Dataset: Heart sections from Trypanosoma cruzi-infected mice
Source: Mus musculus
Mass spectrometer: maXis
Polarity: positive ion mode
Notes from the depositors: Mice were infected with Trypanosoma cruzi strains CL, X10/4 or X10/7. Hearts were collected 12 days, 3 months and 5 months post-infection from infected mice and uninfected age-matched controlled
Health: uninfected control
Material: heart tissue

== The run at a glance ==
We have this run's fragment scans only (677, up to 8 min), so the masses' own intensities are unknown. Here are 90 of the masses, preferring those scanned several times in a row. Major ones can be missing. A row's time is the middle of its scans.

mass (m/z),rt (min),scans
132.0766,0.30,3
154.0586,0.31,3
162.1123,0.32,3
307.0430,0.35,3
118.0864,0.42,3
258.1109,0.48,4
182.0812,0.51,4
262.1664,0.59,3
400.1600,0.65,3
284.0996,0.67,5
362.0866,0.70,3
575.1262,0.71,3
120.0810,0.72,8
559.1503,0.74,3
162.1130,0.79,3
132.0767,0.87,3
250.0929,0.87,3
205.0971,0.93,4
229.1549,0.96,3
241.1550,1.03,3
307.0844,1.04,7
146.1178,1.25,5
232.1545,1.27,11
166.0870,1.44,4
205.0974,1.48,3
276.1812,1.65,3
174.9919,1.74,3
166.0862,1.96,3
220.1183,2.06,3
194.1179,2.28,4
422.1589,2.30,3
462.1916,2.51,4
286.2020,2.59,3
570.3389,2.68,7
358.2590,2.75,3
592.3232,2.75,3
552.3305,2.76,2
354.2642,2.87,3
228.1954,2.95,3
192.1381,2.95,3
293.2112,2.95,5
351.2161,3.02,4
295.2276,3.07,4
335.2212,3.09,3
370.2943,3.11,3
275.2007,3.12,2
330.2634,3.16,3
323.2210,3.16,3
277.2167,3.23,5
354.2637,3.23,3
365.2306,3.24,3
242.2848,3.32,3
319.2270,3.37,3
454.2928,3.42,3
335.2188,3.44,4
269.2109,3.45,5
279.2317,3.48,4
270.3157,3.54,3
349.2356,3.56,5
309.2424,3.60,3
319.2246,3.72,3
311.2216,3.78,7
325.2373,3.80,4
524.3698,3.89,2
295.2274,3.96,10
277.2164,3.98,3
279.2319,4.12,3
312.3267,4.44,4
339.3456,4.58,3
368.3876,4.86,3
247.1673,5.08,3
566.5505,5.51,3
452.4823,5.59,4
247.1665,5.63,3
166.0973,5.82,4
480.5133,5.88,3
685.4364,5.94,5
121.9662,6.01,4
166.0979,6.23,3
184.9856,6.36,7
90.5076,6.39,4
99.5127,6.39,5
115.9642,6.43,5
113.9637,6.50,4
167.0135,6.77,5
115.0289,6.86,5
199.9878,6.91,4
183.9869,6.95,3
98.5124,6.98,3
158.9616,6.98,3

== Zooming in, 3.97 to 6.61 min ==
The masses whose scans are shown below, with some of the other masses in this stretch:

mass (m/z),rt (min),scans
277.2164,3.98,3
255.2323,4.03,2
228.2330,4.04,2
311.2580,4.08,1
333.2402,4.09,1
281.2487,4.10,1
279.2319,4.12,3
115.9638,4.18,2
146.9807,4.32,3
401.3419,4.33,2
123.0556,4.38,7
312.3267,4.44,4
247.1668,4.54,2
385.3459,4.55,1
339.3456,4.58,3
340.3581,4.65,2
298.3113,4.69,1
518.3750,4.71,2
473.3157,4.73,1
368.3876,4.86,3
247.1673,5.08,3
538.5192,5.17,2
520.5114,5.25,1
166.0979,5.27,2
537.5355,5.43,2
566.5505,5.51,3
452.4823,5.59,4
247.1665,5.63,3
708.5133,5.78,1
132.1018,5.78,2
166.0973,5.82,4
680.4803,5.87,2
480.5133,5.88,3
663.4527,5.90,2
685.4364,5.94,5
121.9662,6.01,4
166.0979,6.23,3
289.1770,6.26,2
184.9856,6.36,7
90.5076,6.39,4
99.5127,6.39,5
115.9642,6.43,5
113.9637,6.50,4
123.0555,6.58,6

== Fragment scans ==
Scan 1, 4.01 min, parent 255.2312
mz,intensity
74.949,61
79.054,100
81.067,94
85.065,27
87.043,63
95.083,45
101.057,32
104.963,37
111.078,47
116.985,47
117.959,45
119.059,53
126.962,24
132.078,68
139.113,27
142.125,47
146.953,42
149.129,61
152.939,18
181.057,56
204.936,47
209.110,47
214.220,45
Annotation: Tentative composition C16H31O2+. This scan alone may not settle the call. Much of the strong signal is not assigned to this ion.

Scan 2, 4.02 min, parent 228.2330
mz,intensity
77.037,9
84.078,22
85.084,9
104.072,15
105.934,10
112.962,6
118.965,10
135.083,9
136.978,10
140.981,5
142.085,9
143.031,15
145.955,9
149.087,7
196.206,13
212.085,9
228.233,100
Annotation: Tentative composition C14H30NO+. This scan alone may not settle the call.

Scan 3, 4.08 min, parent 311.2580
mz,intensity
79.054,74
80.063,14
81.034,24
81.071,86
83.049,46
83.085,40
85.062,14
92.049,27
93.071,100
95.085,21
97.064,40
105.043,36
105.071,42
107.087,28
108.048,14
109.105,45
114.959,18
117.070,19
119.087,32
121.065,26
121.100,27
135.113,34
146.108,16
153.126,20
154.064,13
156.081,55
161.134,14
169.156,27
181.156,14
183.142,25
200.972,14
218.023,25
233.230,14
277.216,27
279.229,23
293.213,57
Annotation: Composition C19H35O3+; not identified further. (p = 0.98).
Annotated peaks: m/z 79.054 C6H7+ | m/z 81.034 C5H5O+ | m/z 81.071 C6H9+ | m/z 83.049 C5H7O+ | m/z 83.085 C6H11+ | m/z 93.071 C7H9+ | m/z 95.085 C7H11+ | m/z 97.064 C6H9O+ | m/z 105.071 C8H9+ | m/z 107.087 C8H11+ | m/z 117.070 C9H9+ | m/z 119.087 C9H11+ | m/z 121.065 C8H9O+ | m/z 121.100 C9H13+ | m/z 153.126 C10H17O+ | m/z 161.134 C12H17+ | m/z 277.216 C18H29O2+ | m/z 279.229 C18H31O2+ loss of CH4O

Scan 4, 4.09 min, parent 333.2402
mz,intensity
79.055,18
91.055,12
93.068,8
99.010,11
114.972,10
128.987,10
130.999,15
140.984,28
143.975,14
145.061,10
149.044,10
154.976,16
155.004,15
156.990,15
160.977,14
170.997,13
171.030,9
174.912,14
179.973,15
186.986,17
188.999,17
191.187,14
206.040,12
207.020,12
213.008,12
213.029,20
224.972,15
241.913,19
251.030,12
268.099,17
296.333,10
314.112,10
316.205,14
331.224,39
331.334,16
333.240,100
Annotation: Composition C19H34NaO3+; not identified further. This ion alone may not settle the call. Much of the strong signal is not assigned to this ion.

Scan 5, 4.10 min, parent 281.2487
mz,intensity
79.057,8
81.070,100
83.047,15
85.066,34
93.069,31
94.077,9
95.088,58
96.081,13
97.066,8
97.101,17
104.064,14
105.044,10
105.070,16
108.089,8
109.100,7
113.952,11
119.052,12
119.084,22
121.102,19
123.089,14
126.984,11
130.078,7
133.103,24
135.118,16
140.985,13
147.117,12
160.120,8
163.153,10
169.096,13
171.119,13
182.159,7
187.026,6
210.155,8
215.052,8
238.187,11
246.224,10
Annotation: Tentatively the lipid FA 18:2 (C18H32O2, [M+H]+). (p = 0.56).
Annotated peaks: m/z 81.070 C6H9+ | m/z 85.066 C5H9O+ | m/z 93.069 C7H9+ | m/z 97.066 C6H9O+ | m/z 97.101 C7H13+ | m/z 105.070 C8H9+ | m/z 109.100 C8H13+ | m/z 121.102 C9H13+ | m/z 133.103 C10H13+ | m/z 135.118 C10H15+ | m/z 147.117 C11H15+

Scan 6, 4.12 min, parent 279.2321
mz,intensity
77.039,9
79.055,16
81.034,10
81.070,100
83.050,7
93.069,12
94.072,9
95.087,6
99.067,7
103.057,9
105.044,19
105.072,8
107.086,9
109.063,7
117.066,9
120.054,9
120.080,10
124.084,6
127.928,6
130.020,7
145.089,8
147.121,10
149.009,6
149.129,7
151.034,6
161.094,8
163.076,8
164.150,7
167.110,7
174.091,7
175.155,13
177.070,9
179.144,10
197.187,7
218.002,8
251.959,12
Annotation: Tentative composition C18H31O2+. (p = 0.87).
Annotated peaks: m/z 77.039 C6H5+ | m/z 79.055 C6H7+ | m/z 81.034 C5H5O+ | m/z 81.070 C6H9+ | m/z 83.050 C5H7O+ | m/z 93.069 C7H9+ | m/z 95.087 C7H11+ | m/z 107.086 C8H11+ | m/z 109.063 C7H9O+ | m/z 179.144 C12H19O+

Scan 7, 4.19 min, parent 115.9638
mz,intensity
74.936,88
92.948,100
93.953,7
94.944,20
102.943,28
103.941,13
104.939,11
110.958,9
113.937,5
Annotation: Reads as inorganic or metal-containing ion. (p = 0.80)

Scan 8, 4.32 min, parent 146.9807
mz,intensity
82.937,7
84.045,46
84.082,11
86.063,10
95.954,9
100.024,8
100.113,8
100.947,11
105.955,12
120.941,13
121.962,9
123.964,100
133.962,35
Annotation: Reads as inorganic or metal-containing ion. This scan alone may not settle the call. (p = 0.75)

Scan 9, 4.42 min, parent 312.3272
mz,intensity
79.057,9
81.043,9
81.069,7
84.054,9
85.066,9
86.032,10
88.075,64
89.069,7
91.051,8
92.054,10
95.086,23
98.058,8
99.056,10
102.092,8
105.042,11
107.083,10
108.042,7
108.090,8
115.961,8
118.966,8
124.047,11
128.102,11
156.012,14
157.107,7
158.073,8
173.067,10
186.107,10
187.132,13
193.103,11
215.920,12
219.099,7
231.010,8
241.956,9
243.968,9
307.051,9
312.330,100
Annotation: Tentative composition C20H42NO+. This scan alone may not settle the call.

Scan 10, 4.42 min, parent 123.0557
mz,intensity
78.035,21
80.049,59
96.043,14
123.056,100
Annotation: Likely Nicotinamide, NC(=O)c1cccnc1 (C6H6N2O, [M+H]+). (p = 0.90). Likely class: Pyridines and derivatives.
Candidates for C6H6N2O [M+H]+, with the chance of each: 0.90 Nicotinamide, NC(=O)c1cccnc1 | 0.10 other
Annotated peaks: m/z 78.035 C5H4N+ loss of CH3NO | m/z 80.049 C5H6N+ loss of HNCO | m/z 96.043 C5H6NO+ loss of HCN | m/z 123.056 C6H7N2O+ (precursor)

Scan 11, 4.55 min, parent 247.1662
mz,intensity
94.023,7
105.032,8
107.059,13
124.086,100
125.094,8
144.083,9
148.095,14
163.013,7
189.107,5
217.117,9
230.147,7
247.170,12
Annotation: Composition C12H19N6+; not identified further. This scan alone may not settle the call. (p = 0.97).
Annotated peaks: m/z 107.059 C6H7N2+ | m/z 124.086 C6H10N3+ | m/z 247.170 C12H19N6+ (precursor)

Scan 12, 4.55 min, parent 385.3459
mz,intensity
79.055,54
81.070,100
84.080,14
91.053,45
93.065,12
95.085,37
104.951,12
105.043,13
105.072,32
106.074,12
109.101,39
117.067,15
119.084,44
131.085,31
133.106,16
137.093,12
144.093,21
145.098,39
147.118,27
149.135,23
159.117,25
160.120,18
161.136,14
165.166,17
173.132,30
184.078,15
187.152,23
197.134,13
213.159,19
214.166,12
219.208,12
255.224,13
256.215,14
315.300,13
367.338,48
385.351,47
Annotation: Low-mass fragments fit 84.080 C5H10N+, 81.070 C6H9+, 79.055 C6H7+.

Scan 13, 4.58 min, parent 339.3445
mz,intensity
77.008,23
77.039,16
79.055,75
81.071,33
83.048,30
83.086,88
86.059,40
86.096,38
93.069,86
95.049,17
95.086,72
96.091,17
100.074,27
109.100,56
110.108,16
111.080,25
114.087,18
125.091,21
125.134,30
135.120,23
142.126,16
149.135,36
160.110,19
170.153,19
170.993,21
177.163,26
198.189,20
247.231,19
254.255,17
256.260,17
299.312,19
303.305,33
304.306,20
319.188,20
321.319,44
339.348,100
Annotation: Tentative composition C22H44NO+. The selected precursor is its M+1 isotope peak. (p = 0.53)

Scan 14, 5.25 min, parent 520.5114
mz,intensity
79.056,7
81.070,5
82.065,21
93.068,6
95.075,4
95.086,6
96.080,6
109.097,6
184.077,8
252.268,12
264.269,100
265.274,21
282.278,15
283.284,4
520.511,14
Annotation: Fragments are those of a ceramide. Mass fits Cer 18:1;O2/16:0, C34H67NO3, as [M+H-H2O]+. Double-bond positions are not determined.
Annotated peaks: m/z 79.056 C6H7+ | m/z 81.070 C6H9+ | m/z 82.065 C5H8N+ | m/z 95.086 C7H11+ | m/z 96.080 C6H10N+ | m/z 252.268 C17H34N+ | m/z 264.269 C18H34N+ | m/z 282.278 C18H36NO+ | m/z 520.511 C34H66NO2+ (precursor)

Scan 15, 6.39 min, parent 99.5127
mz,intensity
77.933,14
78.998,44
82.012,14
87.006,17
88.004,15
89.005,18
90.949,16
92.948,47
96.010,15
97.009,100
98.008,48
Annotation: Unassigned.

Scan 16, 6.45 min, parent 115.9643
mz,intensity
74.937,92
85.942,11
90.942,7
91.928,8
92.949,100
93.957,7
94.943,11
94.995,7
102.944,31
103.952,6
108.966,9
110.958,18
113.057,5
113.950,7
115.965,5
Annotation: Reads as inorganic or metal-containing ion. (p = 0.80)

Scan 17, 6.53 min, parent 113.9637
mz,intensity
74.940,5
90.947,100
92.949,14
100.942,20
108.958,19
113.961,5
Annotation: Reads as inorganic or metal-containing ion. (p = 0.80)

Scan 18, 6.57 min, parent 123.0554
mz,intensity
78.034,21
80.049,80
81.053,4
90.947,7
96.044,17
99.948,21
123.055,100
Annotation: Likely Nicotinamide, NC(=O)c1cccnc1 (C6H6N2O, [M+H]+). (p = 0.84). Likely class: Pyridines and derivatives.
Candidates for C6H6N2O [M+H]+, with the chance of each: 0.84 Nicotinamide, NC(=O)c1cccnc1 | 0.16 other
Annotated peaks: m/z 78.034 C5H4N+ loss of CH3NO | m/z 80.049 C5H6N+ loss of HNCO | m/z 96.044 C5H6NO+ loss of HCN | m/z 123.055 C6H7N2O+ (precursor)

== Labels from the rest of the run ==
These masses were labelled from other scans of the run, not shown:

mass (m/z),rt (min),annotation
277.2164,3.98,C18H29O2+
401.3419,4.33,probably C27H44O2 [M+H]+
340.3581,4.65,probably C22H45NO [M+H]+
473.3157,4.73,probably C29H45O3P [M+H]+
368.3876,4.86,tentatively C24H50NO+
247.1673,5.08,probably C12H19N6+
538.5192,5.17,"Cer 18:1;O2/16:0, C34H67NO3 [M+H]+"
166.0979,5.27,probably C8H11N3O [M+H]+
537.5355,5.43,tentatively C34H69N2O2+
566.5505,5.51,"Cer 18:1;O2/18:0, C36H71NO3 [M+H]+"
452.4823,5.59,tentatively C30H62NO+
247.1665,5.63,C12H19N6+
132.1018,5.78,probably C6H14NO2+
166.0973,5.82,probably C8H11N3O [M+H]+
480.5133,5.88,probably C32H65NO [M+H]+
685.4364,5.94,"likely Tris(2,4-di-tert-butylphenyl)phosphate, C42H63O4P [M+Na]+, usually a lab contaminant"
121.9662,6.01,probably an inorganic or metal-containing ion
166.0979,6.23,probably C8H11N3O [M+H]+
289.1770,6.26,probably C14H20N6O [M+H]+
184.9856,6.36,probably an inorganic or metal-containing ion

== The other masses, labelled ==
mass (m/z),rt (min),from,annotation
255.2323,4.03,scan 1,tentatively C16H31O2+ (the spectrum may be mixed)
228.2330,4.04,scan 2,tentatively C14H30NO+
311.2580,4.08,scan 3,C19H35O3+
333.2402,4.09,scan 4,probably C19H34NaO3+ (the spectrum may be mixed)
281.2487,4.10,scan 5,"tentatively FA 18:2, C18H32O2 [M+H]+"
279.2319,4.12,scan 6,tentatively C18H31O2+
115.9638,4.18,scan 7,probably an inorganic or metal-containing ion
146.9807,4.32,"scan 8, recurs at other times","probably an inorganic or metal-containing ion (perhaps background, or a peak's tail)"
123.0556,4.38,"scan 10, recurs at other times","likely Nicotinamide, C6H6N2O [M+H]+ (perhaps background, or a peak's tail)"
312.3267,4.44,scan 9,tentatively C20H42NO+
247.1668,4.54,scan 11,probably C12H19N6+
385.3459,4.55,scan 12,unknown
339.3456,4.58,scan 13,perhaps an isotope peak of C22H44NO+
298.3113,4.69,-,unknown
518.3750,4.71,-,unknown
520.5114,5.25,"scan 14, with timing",probably [M+H-H2O]+ of the molecule that gives 538.5192 (Cer 18:1;O2/16:0)
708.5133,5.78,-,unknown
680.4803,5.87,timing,"probably [M+NH4]+ of the molecule that gives 685.4364 (likely Tris(2,4-di-tert-butylphenyl)phosphate), usually a lab contaminant"
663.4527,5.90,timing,"probably [M+H]+ of the molecule that gives 685.4364 (likely Tris(2,4-di-tert-butylphenyl)phosphate), usually a lab contaminant"
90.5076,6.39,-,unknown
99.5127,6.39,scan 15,unknown
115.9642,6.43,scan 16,probably an inorganic or metal-containing ion
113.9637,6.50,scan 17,probably an inorganic or metal-containing ion
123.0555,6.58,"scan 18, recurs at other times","likely Nicotinamide, C6H6N2O [M+H]+ (perhaps background, or a peak's tail)"

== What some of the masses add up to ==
- At 5.17 min, 2 masses probably come from one molecule, Cer 18:1;O2/16:0 (C34H67NO3): 538.5192 [M+H]+ and 520.5114 [M+H-H2O]+.
- At 5.94 min, 3 masses probably come from one molecule, likely Tris(2,4-di-tert-butylphenyl)phosphate (C42H63O4P), usually a lab contaminant: 685.4364 [M+Na]+, 663.4527 [M+H]+ and 680.4803 [M+NH4]+.